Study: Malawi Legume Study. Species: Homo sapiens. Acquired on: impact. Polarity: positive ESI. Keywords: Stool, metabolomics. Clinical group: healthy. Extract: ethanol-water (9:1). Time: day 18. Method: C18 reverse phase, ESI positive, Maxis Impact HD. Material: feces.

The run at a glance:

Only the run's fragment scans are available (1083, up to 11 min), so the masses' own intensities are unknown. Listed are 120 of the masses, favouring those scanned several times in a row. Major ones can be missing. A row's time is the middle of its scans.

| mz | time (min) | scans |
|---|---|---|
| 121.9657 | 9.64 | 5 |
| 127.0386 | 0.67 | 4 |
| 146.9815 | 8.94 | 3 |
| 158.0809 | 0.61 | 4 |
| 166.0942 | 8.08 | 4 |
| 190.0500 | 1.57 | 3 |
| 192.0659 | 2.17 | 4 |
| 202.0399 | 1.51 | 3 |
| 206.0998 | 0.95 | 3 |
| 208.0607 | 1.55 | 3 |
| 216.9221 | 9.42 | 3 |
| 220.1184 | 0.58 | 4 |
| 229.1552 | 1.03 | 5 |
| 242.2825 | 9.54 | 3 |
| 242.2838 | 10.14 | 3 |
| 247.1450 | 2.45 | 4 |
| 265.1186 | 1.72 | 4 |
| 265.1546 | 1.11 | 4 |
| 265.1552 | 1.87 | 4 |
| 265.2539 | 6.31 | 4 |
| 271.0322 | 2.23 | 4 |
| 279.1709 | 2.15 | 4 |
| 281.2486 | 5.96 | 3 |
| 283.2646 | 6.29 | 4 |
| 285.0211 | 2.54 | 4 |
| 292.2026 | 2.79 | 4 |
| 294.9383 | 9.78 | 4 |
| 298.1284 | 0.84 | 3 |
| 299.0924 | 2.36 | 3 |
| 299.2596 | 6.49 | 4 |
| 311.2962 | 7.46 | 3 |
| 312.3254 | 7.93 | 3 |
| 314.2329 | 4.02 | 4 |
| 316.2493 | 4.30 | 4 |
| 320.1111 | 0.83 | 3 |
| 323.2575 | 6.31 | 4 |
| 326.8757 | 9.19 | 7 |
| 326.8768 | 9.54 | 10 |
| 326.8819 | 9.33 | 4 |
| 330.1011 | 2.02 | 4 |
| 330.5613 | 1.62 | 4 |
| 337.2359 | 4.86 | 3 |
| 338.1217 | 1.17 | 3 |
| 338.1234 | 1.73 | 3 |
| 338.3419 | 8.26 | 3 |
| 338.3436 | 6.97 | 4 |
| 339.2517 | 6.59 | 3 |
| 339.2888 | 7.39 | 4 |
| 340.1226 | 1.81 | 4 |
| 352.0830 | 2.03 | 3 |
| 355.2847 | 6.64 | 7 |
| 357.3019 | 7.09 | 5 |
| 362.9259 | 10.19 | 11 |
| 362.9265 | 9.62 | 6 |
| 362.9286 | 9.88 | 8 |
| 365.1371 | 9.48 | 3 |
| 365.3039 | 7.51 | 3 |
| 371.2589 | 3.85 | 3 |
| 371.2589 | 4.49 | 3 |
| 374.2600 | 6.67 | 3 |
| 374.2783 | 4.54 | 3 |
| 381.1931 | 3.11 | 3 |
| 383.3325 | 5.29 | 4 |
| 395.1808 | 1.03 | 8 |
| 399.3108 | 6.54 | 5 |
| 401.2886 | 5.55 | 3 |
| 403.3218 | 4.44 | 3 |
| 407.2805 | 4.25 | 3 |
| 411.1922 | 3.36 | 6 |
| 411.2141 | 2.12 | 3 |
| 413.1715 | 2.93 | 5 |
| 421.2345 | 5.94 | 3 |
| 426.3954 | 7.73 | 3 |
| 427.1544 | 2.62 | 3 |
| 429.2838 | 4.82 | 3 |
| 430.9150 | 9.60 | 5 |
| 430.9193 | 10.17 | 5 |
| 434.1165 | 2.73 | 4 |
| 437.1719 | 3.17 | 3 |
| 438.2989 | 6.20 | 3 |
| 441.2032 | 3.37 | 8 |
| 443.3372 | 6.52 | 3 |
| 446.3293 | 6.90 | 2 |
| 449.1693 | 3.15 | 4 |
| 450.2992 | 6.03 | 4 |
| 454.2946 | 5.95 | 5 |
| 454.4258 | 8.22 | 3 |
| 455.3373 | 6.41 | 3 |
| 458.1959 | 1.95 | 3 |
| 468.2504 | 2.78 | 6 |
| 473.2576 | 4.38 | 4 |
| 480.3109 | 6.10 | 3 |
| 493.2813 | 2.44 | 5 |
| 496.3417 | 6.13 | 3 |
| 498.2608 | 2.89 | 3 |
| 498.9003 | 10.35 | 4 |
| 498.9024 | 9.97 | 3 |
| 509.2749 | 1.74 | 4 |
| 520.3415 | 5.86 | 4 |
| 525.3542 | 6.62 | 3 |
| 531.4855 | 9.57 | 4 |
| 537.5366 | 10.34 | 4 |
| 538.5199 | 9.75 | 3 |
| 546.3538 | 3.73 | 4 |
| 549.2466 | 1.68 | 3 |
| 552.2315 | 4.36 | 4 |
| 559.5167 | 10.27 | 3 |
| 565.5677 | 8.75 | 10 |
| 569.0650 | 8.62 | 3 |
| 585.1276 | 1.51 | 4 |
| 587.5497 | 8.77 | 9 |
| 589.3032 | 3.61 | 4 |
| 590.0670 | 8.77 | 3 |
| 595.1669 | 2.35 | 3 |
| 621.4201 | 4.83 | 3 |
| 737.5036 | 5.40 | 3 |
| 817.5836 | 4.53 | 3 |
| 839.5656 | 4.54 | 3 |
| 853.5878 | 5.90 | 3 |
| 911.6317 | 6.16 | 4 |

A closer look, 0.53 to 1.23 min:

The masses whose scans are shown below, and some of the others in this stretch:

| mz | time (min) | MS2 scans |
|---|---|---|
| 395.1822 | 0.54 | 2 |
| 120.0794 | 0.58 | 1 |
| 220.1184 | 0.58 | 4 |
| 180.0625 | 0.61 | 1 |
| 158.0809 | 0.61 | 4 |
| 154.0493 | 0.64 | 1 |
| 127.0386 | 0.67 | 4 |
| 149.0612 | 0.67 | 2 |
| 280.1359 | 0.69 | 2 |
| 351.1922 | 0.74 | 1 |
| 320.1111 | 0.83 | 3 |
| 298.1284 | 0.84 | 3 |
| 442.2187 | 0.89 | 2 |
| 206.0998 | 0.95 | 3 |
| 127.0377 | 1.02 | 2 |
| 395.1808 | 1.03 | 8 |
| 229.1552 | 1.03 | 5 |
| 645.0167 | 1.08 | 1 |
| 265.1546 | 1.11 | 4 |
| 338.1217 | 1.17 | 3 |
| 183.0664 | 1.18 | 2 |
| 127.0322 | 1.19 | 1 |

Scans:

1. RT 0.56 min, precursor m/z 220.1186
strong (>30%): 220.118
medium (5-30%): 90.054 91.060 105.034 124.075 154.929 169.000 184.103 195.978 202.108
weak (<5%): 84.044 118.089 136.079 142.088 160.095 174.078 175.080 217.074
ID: Ion C9H18NO5+, likely [M+H]+ of C9H17NO5; structure open.

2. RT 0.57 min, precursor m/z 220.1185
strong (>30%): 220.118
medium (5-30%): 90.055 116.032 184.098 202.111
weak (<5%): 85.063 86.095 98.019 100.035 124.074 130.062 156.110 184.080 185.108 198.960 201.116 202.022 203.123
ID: Tentatively pantothenic acid, CC(C)(CO)C(O)C(=O)NCCC(=O)O (C9H17NO5, [M+H]+).

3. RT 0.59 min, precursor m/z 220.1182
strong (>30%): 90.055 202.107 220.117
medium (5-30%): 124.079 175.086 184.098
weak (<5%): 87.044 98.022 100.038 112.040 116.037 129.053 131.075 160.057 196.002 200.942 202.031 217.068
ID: [M+H]+ of C9H17NO5, probably pantothenic acid, CC(C)(CO)C(O)C(=O)NCCC(=O)O. Class: Organooxygen compounds. This scan alone may not settle the call.
Possible structures for C9H17NO5 [M+H]+ (probability): pantothenic acid, CC(C)(CO)C(O)C(=O)NCCC(=O)O (86%); not listed (14%)
Annotated peaks: 220.117: C9H18NO5+ (precursor); 202.107: C9H16NO4+ (H2O lost); 184.098: C9H14NO3+ (2 H2O lost); 112.040: C5H6NO2+; 90.055: C3H8NO2+; 87.044: C4H7O2+

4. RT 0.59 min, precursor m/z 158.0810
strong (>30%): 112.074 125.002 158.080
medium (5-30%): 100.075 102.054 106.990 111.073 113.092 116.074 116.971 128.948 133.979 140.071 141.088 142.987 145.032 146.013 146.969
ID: Ion formula C7H12NO3+; adduct and structure open. This scan alone may not settle the call.

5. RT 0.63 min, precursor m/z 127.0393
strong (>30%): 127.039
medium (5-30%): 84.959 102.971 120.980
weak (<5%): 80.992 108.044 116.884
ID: Likely inorganic or metal-containing ion.

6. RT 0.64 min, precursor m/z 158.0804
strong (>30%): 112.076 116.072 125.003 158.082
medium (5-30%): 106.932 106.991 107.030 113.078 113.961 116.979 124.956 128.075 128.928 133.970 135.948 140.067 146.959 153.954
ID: Ion formula probably C7H12NO3+. This scan alone may not settle the call.

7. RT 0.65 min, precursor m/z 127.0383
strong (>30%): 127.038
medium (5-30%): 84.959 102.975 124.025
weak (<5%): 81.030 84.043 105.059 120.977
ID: Likely inorganic or metal-containing ion.

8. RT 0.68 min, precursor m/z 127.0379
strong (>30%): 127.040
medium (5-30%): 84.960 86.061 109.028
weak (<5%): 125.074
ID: Likely inorganic or metal-containing ion. This scan alone may not settle the call.

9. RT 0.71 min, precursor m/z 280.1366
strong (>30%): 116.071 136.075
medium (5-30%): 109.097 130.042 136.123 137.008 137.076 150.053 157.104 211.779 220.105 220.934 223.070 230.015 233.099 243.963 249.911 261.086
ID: By mass alone: 116.071 C5H10NO2+. Candidate ion formulas, none certain: C15H22NO2S+ 0.17. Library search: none.

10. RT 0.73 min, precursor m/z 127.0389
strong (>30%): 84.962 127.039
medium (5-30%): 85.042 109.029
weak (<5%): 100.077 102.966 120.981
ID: Ion formula probably C6H7O3+.

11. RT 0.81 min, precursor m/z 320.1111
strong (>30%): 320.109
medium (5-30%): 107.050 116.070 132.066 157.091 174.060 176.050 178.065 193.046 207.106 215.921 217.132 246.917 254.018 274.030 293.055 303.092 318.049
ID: Ion formula C14H19NNaO6+; adduct and structure open. This ion alone may not settle the call.

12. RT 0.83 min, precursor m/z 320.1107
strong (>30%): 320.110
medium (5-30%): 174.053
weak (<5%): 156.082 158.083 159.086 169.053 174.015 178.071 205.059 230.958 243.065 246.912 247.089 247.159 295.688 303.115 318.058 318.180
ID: Ion formula probably C14H19NNaO6+.

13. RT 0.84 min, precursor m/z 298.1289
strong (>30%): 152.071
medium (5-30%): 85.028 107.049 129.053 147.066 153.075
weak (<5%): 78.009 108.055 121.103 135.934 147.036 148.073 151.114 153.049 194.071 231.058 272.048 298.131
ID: Ion C14H20NO6+, likely [M+H]+ of C14H19NO6; structure open.
Possible structures for C14H19NO6 [M+H]+ (probability): Marumoside A, CC1OC(Oc2ccc(CC(N)=O)cc2)C(O)C(O)C1O (46%); not listed (54%)
Annotated peaks: 298.131: C14H20NO6+ (precursor); 152.071: C8H10NO2+; 147.066: C6H11O4+; 107.049: C7H7O+; 85.028: C4H5O2+

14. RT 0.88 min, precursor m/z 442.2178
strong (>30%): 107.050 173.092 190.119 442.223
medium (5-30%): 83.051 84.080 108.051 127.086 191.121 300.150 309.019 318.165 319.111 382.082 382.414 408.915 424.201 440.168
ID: By mass alone: 84.080 C5H10N+. Candidate ion formulas, none certain: C24H32N3O3S+ 0.10. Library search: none.

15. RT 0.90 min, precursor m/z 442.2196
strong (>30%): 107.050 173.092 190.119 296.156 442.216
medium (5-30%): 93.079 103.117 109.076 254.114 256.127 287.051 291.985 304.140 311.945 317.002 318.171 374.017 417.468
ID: By mass alone: 173.092 C7H13N2O3+, 109.076 C6H9N2+, 107.050 C7H7O+. Formula: undetermined. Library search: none.

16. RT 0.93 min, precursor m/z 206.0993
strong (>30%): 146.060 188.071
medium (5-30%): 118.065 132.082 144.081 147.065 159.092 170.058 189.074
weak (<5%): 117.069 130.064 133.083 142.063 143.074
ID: By mass alone: 144.081 C10H10N+, 132.082 C9H10N+, 118.065 C8H8N+. Formula: undetermined. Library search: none.

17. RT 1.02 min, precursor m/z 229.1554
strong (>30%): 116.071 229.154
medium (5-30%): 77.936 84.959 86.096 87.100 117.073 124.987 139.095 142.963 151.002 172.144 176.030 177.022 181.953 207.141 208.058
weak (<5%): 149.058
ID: Ion C11H21N2O3+, likely [M+H]+ of C11H20N2O3; structure open. Class: Carboxylic acids and derivatives. This scan alone may not settle the call.
Possible structures for C11H20N2O3 [M+H]+ (probability): H-Ile-Pro-OH, CCC(C)C(N)C(=O)N1CCCC1C(=O)O (17%); Leucylproline, CC(C)CC(N)C(=O)N1CCCC1C(=O)O (13%); not listed (70%)
Annotated peaks: 229.154: C11H21N2O3+ (precursor); 116.071: C5H10NO2+; 86.096: C5H12N+

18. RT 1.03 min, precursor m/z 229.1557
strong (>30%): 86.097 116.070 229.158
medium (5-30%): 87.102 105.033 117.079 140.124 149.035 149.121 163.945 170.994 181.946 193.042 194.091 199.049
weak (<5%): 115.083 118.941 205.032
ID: By mass alone: 116.070 C5H10NO2+, 86.097 C5H12N+. Commonly read as 86.097 (leucine or isoleucine immonium), though other structures fit. Candidate ion formulas, none certain: C11H21N2O3+ 0.24. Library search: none.

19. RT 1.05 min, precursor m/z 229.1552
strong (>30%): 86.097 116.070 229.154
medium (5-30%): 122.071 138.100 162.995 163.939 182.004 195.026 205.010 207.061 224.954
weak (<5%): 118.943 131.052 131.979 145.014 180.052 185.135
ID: Ion C11H21N2O3+, likely [M+H]+ of C11H20N2O3; structure open. Class: Carboxylic acids and derivatives. This scan alone may not settle the call.
Possible structures for C11H20N2O3 [M+H]+ (probability): Leucylproline, CC(C)CC(N)C(=O)N1CCCC1C(=O)O (32%); H-Ile-Pro-OH, CCC(C)C(N)C(=O)N1CCCC1C(=O)O (13%); not listed (55%)
Annotated peaks: 229.154: C11H21N2O3+ (precursor); 116.070: C5H10NO2+; 86.097: C5H12N+

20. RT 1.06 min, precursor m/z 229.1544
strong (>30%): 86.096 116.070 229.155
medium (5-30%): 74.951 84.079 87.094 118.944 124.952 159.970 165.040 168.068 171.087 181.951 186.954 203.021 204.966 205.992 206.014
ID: Ion C11H21N2O3+, likely [M+H]+ of C11H20N2O3; structure open.
Possible structures for C11H20N2O3 [M+H]+ (probability): H-Ile-Pro-OH, CCC(C)C(N)C(=O)N1CCCC1C(=O)O (30%); Leucylproline, CC(C)CC(N)C(=O)N1CCCC1C(=O)O (6%); not listed (64%)
Annotated peaks: 229.155: C11H21N2O3+ (precursor); 116.070: C5H10NO2+; 86.096: C5H12N+

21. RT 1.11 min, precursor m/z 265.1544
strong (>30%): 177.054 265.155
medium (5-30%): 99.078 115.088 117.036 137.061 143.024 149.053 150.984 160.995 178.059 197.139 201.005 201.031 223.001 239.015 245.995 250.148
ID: Likely Feruloylputrescine, COc1cc(C=CC(=O)NCCCCN)ccc1O or a close isomer (C14H20N2O3, [M+H]+). Class: Cinnamic acids and derivatives.
Possible structures for C14H20N2O3 [M+H]+ (probability): Feruloylputrescine, COc1cc(C=CC(=O)NCCCCN)ccc1O (45%); COc1ccc(C=CC(=O)NCCCCN)cc1O (20%); not listed (35%)
Annotated peaks: 265.155: C14H21N2O3+ (precursor); 177.054: C10H9O3+ (C4H12N2 lost)

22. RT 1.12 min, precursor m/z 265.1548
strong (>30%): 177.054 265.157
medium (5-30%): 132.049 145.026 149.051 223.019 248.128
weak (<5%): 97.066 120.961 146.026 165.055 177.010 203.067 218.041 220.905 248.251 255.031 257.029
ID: [M+H]+ of C14H20N2O3; a weak lead is Feruloylputrescine, COc1cc(C=CC(=O)NCCCCN)ccc1O or something close to it.
Possible structures for C14H20N2O3 [M+H]+ (probability): Feruloylputrescine, COc1cc(C=CC(=O)NCCCCN)ccc1O (45%); COc1ccc(C=CC(=O)NCCCCN)cc1O (6%); not listed (49%)
Annotated peaks: 265.157: C14H21N2O3+ (precursor); 248.128: C14H18NO3+ (NH3 lost); 177.054: C10H9O3+ (C4H12N2 lost); 165.055: C9H9O3+; 97.066: C6H9O+

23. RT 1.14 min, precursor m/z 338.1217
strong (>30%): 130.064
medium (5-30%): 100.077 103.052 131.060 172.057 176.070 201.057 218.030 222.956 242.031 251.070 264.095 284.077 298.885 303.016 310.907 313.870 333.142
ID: Ion formula probably C16H20NO7+. This scan alone may not settle the call.
Annotated peaks: 284.077: C12H14NO7+ (C4H6 lost); 242.031: C9H8NO7+ (C7H12 lost); 218.030: C7H8NO7+; 176.070: C10H10NO2+; 100.077: C5H10NO+

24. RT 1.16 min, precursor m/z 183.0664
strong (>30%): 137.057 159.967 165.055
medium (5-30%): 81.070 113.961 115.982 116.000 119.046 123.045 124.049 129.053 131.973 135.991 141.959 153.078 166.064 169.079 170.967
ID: Ion formula C9H11O4+; adduct and structure open. This scan alone may not settle the call.

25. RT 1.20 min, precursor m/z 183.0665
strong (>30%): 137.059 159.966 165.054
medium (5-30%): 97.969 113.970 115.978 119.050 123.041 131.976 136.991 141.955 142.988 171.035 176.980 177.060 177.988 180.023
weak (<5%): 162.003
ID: Ion C9H11O4+, likely [M+H]+ of C9H10O4; structure open.
Annotated peaks: 165.054: C9H9O3+ (H2O lost); 137.059: C8H9O2+ (CH2O2 lost); 119.050: C8H7O+ (CH2O2 + H2O lost)

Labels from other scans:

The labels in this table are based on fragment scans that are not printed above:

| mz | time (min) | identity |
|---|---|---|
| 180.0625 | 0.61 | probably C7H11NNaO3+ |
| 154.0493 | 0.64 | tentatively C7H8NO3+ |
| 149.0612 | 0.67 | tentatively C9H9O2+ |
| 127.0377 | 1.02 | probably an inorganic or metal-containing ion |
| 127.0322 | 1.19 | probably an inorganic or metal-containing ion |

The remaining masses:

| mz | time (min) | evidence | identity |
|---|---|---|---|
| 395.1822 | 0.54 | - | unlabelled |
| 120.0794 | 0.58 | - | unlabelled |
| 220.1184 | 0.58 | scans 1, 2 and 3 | likely pantothenic acid, C9H17NO5 [M+H]+ |
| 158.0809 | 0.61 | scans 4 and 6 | probably C7H12NO3+ |
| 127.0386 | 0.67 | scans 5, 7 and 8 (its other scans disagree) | probably an inorganic or metal-containing ion |
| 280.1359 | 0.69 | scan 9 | unlabelled |
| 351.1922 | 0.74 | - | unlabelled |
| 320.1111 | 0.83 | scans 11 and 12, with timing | probably [M+Na]+ of the molecule that gives 298.1284 (C14H19NO6) |
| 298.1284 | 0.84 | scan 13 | probably C14H19NO6 [M+H]+ |
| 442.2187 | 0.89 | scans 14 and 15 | unlabelled |
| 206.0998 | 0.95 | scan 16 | unlabelled |
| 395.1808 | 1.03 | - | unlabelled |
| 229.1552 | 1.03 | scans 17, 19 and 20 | probably C11H20N2O3 [M+H]+ |
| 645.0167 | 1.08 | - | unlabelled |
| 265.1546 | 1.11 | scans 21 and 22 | likely Feruloylputrescine or an isomer, C14H20N2O3 [M+H]+ |
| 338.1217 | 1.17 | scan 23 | tentatively C16H20NO7+ |
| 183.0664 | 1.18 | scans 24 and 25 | probably C9H10O4 [M+H]+ |

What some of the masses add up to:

- At 0.84 min, 2 masses probably come from one molecule, C14H19NO6: 298.1284 [M+H]+ and 320.1111 [M+Na]+.